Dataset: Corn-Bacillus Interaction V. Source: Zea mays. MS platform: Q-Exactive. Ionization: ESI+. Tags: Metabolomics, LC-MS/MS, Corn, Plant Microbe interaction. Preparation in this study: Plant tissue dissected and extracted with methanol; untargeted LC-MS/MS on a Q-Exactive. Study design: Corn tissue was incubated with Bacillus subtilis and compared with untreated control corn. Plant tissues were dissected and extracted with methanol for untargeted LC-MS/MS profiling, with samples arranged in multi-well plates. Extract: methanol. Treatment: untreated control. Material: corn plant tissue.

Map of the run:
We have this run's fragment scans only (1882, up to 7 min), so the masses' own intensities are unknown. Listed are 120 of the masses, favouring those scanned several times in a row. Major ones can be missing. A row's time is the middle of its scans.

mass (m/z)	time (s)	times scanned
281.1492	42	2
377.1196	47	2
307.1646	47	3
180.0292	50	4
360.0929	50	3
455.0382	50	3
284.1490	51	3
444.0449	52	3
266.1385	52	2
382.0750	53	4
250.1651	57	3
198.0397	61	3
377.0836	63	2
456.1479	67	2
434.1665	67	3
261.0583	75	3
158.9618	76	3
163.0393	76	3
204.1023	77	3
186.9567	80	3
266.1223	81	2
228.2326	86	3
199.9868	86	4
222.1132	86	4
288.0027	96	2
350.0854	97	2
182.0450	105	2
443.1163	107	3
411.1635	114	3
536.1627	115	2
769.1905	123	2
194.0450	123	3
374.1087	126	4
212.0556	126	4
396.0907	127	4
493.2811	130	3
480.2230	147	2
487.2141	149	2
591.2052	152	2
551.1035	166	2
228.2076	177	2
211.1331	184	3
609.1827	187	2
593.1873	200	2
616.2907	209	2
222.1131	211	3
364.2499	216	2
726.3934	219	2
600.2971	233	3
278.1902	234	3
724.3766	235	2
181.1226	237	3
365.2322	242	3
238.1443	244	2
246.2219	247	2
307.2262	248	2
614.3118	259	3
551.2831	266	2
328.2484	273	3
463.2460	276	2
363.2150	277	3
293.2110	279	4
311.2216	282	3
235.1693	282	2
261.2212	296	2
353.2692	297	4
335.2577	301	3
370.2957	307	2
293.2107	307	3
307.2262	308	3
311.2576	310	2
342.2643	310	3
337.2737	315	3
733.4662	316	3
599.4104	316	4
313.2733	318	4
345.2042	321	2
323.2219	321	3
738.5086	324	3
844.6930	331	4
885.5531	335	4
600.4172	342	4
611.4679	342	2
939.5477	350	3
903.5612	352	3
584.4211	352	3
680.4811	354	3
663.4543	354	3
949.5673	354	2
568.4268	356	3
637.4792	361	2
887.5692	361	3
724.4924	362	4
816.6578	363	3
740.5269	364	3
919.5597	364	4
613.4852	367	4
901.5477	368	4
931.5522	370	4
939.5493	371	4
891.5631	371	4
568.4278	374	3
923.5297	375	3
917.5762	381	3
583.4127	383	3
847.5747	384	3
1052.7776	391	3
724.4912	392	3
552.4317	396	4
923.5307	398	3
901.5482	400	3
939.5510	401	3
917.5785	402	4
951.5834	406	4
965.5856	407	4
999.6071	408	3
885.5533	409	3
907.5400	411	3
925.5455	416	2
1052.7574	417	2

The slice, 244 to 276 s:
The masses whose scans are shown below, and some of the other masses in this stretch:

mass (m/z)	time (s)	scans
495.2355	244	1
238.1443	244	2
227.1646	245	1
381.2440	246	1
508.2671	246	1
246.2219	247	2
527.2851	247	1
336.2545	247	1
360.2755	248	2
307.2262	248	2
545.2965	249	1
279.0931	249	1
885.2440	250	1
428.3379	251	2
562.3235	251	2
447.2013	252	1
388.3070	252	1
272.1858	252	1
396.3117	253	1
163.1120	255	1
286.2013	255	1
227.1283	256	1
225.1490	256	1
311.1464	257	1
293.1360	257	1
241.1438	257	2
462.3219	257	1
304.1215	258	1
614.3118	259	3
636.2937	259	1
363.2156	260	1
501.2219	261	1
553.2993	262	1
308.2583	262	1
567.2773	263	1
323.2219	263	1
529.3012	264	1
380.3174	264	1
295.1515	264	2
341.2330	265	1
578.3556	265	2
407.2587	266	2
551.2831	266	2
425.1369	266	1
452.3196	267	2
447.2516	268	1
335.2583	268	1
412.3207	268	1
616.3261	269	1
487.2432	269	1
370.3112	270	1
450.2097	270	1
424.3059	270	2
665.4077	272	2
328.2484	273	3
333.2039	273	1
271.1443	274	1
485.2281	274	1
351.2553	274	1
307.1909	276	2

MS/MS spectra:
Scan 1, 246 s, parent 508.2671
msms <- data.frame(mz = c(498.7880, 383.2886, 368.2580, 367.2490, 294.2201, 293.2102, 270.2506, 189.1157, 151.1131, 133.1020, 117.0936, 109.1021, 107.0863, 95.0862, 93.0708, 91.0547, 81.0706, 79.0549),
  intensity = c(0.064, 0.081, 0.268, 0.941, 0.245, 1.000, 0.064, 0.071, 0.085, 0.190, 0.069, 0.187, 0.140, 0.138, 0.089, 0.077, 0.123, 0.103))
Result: Ranked ion formulas (unconfirmed): C28H39NNaO6+ 0.18. Losses from the precursor: C2H8NO4P to 367.2490. Low-mass fragments fit 133.1020 C10H13+, 107.0863 C8H11+, 95.0862 C7H11+, 93.0708 C7H9+, 91.0547 C7H7+, 81.0706 C6H9+, 79.0549 C6H7+.

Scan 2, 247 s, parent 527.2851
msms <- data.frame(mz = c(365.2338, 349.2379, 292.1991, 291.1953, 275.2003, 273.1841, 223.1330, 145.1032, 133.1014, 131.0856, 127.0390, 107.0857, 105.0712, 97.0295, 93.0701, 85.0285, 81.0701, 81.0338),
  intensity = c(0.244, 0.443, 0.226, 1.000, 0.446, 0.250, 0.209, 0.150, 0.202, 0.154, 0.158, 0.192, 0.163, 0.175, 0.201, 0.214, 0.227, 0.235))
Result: Ion formula probably C27H43O10+. This ion alone may not settle the call.
Fragment ions: 81.0338 C5H5O+; 81.0701 C6H9+; 85.0285 C4H5O2+; 93.0701 C7H9+; 107.0857 C8H11+; 127.0390 C6H7O3+; 131.0856 C10H11+; 133.1014 C10H13+; 223.1330 C13H19O3+; 273.1841 C18H25O2+; 275.2003 C18H27O2+; 291.1953 C18H27O3+; 349.2379 C21H33O4+ loss of C6H10O6; 365.2338 C21H33O5+ loss of C6H10O5

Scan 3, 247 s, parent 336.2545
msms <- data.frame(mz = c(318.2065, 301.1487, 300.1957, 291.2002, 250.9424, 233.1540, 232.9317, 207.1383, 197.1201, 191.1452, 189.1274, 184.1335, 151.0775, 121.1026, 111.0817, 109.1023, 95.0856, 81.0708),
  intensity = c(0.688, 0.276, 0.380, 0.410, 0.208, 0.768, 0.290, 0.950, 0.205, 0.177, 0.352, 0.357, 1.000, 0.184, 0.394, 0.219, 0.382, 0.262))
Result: Composition C20H34NO3+; not identified further.

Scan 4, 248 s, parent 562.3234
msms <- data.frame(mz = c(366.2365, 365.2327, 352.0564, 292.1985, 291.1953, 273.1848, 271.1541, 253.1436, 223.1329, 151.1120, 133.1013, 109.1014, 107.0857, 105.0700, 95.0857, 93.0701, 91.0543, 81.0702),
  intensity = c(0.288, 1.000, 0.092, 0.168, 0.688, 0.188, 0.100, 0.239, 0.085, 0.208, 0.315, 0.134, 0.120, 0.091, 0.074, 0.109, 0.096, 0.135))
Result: Ion formula probably C27H48NO11+.
Fragment ions: 81.0702 C6H9+; 91.0543 C7H7+; 93.0701 C7H9+; 95.0857 C7H11+; 105.0700 C8H9+; 107.0857 C8H11+; 109.1014 C8H13+; 133.1013 C10H13+; 151.1120 C10H15O+; 223.1329 C13H19O3+; 253.1436 C14H21O4+; 271.1541 C14H23O5+; 273.1848 C18H25O2+; 291.1953 C18H27O3+; 365.2327 C21H33O5+ loss of C6H15NO6

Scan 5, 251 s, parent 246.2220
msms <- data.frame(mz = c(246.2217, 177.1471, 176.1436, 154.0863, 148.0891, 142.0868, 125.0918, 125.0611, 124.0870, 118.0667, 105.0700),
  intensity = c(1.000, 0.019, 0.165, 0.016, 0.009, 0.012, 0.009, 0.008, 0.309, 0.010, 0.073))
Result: Composition C17H28N+; not identified further. Possibly formed in the source.

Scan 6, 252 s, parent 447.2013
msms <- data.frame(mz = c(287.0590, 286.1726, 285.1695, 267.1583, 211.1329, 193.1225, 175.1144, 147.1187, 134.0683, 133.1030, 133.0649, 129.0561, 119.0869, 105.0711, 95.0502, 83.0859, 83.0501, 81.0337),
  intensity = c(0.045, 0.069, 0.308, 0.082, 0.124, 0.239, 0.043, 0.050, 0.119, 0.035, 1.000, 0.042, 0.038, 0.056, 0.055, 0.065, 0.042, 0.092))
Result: Ion formula probably C24H31O8+.
Fragment ions: 81.0337 C5H5O+; 83.0501 C5H7O+; 83.0859 C6H11+; 95.0502 C6H7O+; 133.0649 C9H9O+; 193.1225 C12H17O2+; 211.1329 C12H19O3+; 267.1583 C15H23O4+ loss of C9H8O4; 285.1695 C15H25O5+ loss of C9H6O3

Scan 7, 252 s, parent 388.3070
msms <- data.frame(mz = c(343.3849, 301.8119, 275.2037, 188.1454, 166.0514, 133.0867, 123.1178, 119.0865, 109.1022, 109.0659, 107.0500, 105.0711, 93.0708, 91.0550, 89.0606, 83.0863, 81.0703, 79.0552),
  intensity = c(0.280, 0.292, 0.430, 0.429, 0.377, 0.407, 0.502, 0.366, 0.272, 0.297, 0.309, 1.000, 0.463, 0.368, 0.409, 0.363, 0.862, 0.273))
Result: Ion formula probably C21H42NO5+. A better scan would help confirm this.
Fragment ions: 79.0552 C6H7+; 81.0703 C6H9+; 83.0863 C6H11+; 91.0550 C7H7+; 93.0708 C7H9+; 107.0500 C7H7O+; 109.0659 C7H9O+; 109.1022 C8H13+; 119.0865 C9H11+; 123.1178 C9H15+

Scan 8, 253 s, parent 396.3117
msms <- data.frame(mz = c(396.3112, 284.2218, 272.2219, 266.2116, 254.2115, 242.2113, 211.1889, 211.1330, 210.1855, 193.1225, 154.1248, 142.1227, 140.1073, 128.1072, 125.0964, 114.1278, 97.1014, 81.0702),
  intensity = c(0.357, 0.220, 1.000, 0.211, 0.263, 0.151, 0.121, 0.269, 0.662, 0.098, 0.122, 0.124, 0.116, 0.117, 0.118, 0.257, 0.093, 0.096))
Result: Ranked ion formulas (unconfirmed): C23H42NO4+ 0.87. If C23H42NO4+: assigned product ions: 284.2218 C16H30NO3+, 272.2219 C15H30NO3+, 266.2116 C16H28NO2+, 254.2115 C15H28NO2+, 242.2113 C14H28NO2+, 211.1330 C12H19O3+, 210.1855 C13H24NO+, 193.1225 C12H17O2+, 142.1227 C8H16NO+, 140.1073 C8H14NO+, 128.1072 C7H14NO+, 125.0964 C8H13O+, 114.1278 C7H16N+, 97.1014 C7H13+, 81.0702 C6H9+.

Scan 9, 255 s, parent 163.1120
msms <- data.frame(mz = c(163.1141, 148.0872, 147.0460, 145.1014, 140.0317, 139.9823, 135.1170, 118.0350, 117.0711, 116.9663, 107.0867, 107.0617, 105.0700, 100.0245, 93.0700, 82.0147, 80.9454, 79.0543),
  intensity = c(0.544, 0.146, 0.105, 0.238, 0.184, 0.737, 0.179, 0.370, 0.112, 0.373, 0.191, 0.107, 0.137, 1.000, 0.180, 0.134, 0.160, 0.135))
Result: Losses from the precursor: H2O to 145.1014, CO to 135.1170, C2H6O to 117.0711. Low-mass fragments fit 145.1014 C11H13+, 135.1170 C10H15+, 105.0700 C8H9+, 93.0700 C7H9+, 79.0543 C6H7+.

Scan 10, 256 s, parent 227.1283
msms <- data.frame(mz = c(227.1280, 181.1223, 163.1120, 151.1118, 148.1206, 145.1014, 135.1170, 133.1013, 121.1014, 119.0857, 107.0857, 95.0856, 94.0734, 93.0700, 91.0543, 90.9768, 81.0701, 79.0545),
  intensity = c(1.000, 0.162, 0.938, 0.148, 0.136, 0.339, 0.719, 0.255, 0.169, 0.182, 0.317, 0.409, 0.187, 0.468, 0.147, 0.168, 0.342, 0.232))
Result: Ion C12H19O4+, likely [M+H]+ of C12H18O4; structure open.
Fragment ions: 79.0545 C6H7+ loss of C6H12O4; 81.0701 C6H9+ loss of C6H10O4; 91.0543 C7H7+ loss of C5H12O4; 93.0700 C7H9+ loss of C5H10O4; 95.0856 C7H11+ loss of C5H8O4; 107.0857 C8H11+ loss of C4H8O4; 119.0857 C9H11+ loss of C3H8O4; 121.1014 C9H13+ loss of C3H6O4; 133.1013 C10H13+ loss of C2H6O4; 135.1170 C10H15+ loss of C2H4O4; 145.1014 C11H13+; 151.1118 C10H15O+ loss of C2H4O3; 163.1120 C11H15O+ loss of CH2O2 + H2O; 181.1223 C11H17O2+ loss of CH2O2; 227.1280 C12H19O4+ (precursor)

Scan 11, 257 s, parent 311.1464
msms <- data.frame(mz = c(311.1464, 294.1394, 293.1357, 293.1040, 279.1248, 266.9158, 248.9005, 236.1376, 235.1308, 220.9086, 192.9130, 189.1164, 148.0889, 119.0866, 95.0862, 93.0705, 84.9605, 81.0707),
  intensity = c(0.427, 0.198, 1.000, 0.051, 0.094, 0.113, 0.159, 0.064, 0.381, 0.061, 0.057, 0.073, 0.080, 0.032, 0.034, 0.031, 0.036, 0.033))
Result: Ion C14H24NaO6+, likely [M+Na]+ of C14H24O6; structure open.
Fragment ions: 235.1308 C12H20NaO3+ loss of C2H4O3; 293.1357 C14H22NaO5+ loss of H2O; 311.1464 C14H24NaO6+ (precursor)

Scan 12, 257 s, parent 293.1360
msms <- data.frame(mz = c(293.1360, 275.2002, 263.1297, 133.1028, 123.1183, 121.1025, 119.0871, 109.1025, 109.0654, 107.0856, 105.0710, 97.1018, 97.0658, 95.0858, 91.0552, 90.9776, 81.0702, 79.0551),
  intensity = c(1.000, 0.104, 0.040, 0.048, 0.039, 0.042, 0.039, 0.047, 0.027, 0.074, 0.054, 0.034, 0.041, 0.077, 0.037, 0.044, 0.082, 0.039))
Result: Ion formula probably C14H22NaO5+. A better scan would help confirm this.
Fragment ions: 79.0551 C6H7+; 81.0702 C6H9+; 91.0552 C7H7+; 95.0858 C7H11+ loss of C7H11NaO5; 97.0658 C6H9O+ loss of C8H13NaO4; 97.1018 C7H13+ loss of C7H9NaO5; 105.0710 C8H9+ loss of C6H13NaO5; 107.0856 C8H11+ loss of C6H11NaO5; 109.0654 C7H9O+ loss of C7H13NaO4; 293.1360 C14H22NaO5+ (precursor)

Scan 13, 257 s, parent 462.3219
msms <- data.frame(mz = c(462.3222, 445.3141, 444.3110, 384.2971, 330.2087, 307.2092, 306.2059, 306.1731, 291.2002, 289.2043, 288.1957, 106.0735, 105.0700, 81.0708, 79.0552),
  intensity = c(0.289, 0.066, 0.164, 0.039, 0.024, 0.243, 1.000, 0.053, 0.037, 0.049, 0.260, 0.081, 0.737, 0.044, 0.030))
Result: Ion formula probably C27H44NO5+. A better scan would help confirm this.
Fragment ions: 81.0708 C6H9+; 105.0700 C8H9+; 288.1957 C18H26NO2+ loss of C9H18O3; 306.2059 C18H28NO3+ loss of C9H16O2; 444.3110 C27H42NO4+ loss of H2O; 462.3222 C27H44NO5+ (precursor)

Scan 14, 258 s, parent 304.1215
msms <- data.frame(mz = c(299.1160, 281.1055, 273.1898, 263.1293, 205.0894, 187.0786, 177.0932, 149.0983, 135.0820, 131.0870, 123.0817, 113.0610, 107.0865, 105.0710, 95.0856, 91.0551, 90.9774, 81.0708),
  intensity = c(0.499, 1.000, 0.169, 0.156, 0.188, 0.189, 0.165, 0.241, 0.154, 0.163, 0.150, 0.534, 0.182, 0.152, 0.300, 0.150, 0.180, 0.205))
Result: Low-mass fragments fit 95.0856 C7H11+, 91.0551 C7H7+.

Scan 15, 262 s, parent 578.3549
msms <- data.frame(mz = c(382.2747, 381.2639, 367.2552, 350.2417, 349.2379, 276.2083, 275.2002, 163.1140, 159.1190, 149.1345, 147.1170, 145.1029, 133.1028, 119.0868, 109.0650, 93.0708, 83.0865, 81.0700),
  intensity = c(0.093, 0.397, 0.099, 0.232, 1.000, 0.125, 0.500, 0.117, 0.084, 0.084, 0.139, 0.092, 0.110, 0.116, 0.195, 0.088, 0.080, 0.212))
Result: Ion C28H52NO11+, likely [M+NH4]+ of C28H48O11; structure open.

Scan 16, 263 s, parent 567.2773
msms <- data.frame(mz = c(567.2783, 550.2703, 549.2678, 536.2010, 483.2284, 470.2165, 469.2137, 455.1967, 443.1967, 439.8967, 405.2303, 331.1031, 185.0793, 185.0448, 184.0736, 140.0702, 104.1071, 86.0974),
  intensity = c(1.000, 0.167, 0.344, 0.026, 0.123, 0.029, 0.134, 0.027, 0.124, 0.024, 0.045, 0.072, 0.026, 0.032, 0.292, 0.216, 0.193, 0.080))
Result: Losses from the precursor: H2O to 549.2678. Low-mass fragments fit 104.1071 C5H14NO+.

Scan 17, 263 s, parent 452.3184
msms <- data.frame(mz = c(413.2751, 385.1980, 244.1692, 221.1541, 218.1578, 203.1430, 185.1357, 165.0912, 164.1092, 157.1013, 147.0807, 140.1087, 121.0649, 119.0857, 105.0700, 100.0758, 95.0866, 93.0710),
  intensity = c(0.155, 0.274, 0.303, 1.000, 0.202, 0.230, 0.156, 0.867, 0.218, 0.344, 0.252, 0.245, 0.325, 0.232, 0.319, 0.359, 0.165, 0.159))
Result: Ion formula probably C29H42NO3+. A better scan would help confirm this.
Fragment ions: 95.0866 C7H11+; 100.0758 C5H10NO+; 105.0700 C8H9+; 119.0857 C9H11+; 121.0649 C8H9O+; 147.0807 C10H11O+; 157.1013 C12H13+; 165.0912 C10H13O2+; 203.1430 C14H19O+; 221.1541 C14H21O2+; 244.1692 C16H22NO+

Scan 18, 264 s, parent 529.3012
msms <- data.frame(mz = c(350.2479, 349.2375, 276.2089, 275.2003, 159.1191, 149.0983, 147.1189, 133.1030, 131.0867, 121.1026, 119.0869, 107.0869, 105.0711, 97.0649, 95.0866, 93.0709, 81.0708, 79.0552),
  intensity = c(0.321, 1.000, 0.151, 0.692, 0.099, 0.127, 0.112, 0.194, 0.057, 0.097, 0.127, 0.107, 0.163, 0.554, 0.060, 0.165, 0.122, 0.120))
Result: Losses from the precursor: C6H12O6 to 349.2375. Low-mass fragments fit 97.0649 C6H9O+.

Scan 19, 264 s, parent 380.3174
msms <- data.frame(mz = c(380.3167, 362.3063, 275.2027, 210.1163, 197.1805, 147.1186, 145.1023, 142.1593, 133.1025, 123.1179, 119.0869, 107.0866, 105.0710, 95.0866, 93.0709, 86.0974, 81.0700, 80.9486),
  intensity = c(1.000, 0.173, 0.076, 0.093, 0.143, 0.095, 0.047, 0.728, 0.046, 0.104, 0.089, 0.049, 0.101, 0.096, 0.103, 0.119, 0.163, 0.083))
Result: Ion formula probably C23H42NO3+. A better scan would help confirm this.
Fragment ions: 81.0700 C6H9+; 86.0974 C5H12N+; 93.0709 C7H9+; 95.0866 C7H11+; 123.1179 C9H15+; 142.1593 C9H20N+; 362.3063 C23H40NO2+ loss of H2O; 380.3167 C23H42NO3+ (precursor)

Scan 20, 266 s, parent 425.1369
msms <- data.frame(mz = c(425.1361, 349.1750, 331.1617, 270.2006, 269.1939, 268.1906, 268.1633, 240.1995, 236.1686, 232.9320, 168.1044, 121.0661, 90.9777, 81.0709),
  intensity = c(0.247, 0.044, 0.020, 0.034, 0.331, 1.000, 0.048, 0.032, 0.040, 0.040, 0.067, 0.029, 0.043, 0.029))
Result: Ion formula probably C22H26KO6+. This ion alone may not settle the call. Some main peaks are unassigned, so the spectrum may be mixed.

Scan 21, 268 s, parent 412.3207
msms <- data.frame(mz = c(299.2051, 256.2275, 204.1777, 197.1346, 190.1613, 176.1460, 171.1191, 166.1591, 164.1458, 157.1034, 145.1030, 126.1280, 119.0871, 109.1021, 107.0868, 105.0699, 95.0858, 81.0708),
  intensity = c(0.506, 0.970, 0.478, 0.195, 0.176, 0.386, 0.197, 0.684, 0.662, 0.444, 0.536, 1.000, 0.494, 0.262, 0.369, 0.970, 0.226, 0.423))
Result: Ranked ion formulas (unconfirmed): C27H42NO2+ 0.11. Low-mass fragments fit 166.1591 C11H20N+, 126.1280 C8H16N+, 105.0699 C8H9+, 95.0858 C7H11+.

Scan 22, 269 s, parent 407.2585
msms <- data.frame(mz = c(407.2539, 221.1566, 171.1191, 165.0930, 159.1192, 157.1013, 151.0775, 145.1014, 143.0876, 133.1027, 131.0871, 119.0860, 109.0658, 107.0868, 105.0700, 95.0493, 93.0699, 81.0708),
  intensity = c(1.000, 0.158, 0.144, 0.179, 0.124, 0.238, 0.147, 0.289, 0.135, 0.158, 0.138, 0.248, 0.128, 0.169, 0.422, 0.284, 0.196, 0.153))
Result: Low-mass fragments fit 157.1013 C12H13+, 145.1014 C11H13+, 119.0860 C9H11+, 105.0700 C8H9+, 95.0493 C6H7O+, 93.0699 C7H9+.

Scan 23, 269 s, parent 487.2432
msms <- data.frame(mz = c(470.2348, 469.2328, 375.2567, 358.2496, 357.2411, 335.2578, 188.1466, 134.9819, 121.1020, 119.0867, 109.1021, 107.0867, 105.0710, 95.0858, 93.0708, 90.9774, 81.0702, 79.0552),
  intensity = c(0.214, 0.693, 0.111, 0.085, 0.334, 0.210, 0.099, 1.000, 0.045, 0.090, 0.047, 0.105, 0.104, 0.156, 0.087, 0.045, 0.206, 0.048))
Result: Ion formula probably C22H41NaO8P+.
Fragment ions: 79.0552 C6H7+; 81.0702 C6H9+; 93.0708 C7H9+; 95.0858 C7H11+; 109.1021 C8H13+; 121.1020 C9H13+; 134.9819 CH5NaO4P+; 335.2578 C21H35O3+; 469.2328 C22H39NaO7P+ loss of H2O

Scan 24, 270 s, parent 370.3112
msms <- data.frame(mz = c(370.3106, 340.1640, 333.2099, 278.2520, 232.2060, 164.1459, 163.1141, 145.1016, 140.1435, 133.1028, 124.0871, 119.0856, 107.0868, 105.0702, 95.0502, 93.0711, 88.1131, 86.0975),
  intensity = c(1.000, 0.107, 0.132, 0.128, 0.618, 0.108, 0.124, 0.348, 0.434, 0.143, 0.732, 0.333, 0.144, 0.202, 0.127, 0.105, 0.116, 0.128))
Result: Low-mass fragments fit 145.1016 C11H13+, 140.1435 C9H18N+, 124.0871 C6H10N3+, 119.0856 C9H11+, 105.0702 C8H9+.

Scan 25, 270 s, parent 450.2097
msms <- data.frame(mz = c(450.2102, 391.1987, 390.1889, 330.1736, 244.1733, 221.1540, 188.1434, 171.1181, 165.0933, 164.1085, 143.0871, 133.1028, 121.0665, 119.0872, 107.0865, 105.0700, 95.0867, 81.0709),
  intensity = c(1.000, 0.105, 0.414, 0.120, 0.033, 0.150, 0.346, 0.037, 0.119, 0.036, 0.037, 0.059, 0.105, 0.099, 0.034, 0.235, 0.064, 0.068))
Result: Losses from the precursor: C2H4O2 to 390.1889. Low-mass fragments fit 105.0700 C8H9+.

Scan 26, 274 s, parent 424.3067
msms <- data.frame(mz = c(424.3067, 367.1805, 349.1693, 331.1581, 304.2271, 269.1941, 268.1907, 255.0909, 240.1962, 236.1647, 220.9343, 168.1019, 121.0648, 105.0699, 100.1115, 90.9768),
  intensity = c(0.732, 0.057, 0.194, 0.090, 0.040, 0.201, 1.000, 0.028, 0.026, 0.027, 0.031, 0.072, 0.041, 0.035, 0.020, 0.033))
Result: Ion formula probably C24H42NO5+. This ion alone may not settle the call.
Fragment ions: 121.0648 C8H9O+; 168.1019 C9H14NO2+; 268.1907 C15H26NO3+ loss of C9H16O2; 424.3067 C24H42NO5+ (precursor)

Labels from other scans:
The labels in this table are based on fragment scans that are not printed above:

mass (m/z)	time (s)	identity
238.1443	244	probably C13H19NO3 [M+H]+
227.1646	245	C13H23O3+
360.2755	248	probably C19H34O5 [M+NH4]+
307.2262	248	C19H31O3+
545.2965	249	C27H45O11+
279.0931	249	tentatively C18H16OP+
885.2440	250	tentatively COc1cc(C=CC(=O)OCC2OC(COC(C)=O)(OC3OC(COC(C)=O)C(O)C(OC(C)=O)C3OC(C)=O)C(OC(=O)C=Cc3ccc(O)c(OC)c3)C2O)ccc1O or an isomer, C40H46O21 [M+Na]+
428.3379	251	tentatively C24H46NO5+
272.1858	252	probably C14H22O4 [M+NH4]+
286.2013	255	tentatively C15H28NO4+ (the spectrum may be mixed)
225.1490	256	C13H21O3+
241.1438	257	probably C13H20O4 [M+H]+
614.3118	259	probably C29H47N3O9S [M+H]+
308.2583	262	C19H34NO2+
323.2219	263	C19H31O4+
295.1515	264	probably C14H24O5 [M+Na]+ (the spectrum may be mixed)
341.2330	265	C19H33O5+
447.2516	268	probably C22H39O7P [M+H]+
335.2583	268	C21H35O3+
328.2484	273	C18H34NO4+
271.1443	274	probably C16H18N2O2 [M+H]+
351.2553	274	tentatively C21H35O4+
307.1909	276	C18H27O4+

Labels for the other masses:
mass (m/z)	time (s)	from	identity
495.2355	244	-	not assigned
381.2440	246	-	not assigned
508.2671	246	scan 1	not assigned
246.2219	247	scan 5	probably C17H28N+
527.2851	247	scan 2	tentatively C27H43O10+
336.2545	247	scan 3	probably C20H34NO3+
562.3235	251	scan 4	tentatively C27H48NO11+
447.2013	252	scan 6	tentatively C24H31O8+
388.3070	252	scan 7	tentatively C21H42NO5+
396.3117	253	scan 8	not assigned
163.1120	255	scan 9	not assigned
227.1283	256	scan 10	probably C12H18O4 [M+H]+
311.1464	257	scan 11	probably C14H24O6 [M+Na]+
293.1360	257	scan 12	tentatively C14H22NaO5+
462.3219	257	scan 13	tentatively C27H44NO5+
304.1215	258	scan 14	not assigned
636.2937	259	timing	probably [M+Na]+ of the molecule that gives 614.3118 (C29H47N3O9S)
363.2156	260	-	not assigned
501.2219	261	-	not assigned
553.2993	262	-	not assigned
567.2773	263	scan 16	not assigned
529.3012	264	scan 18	not assigned
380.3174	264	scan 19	tentatively C23H42NO3+
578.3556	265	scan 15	probably C28H48O11 [M+NH4]+
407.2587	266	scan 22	not assigned
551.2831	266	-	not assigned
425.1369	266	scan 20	tentatively C22H26KO6+ (the spectrum may be mixed)
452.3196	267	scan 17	tentatively C29H42NO3+
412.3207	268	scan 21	not assigned
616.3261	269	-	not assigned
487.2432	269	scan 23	tentatively C22H41NaO8P+
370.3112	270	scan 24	not assigned
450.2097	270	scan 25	not assigned
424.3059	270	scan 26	tentatively C24H42NO5+
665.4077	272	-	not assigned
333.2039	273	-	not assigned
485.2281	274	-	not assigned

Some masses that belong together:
- At 259 s, 2 masses probably come from one molecule, C29H47N3O9S: 614.3118 [M+H]+ and 636.2937 [M+Na]+.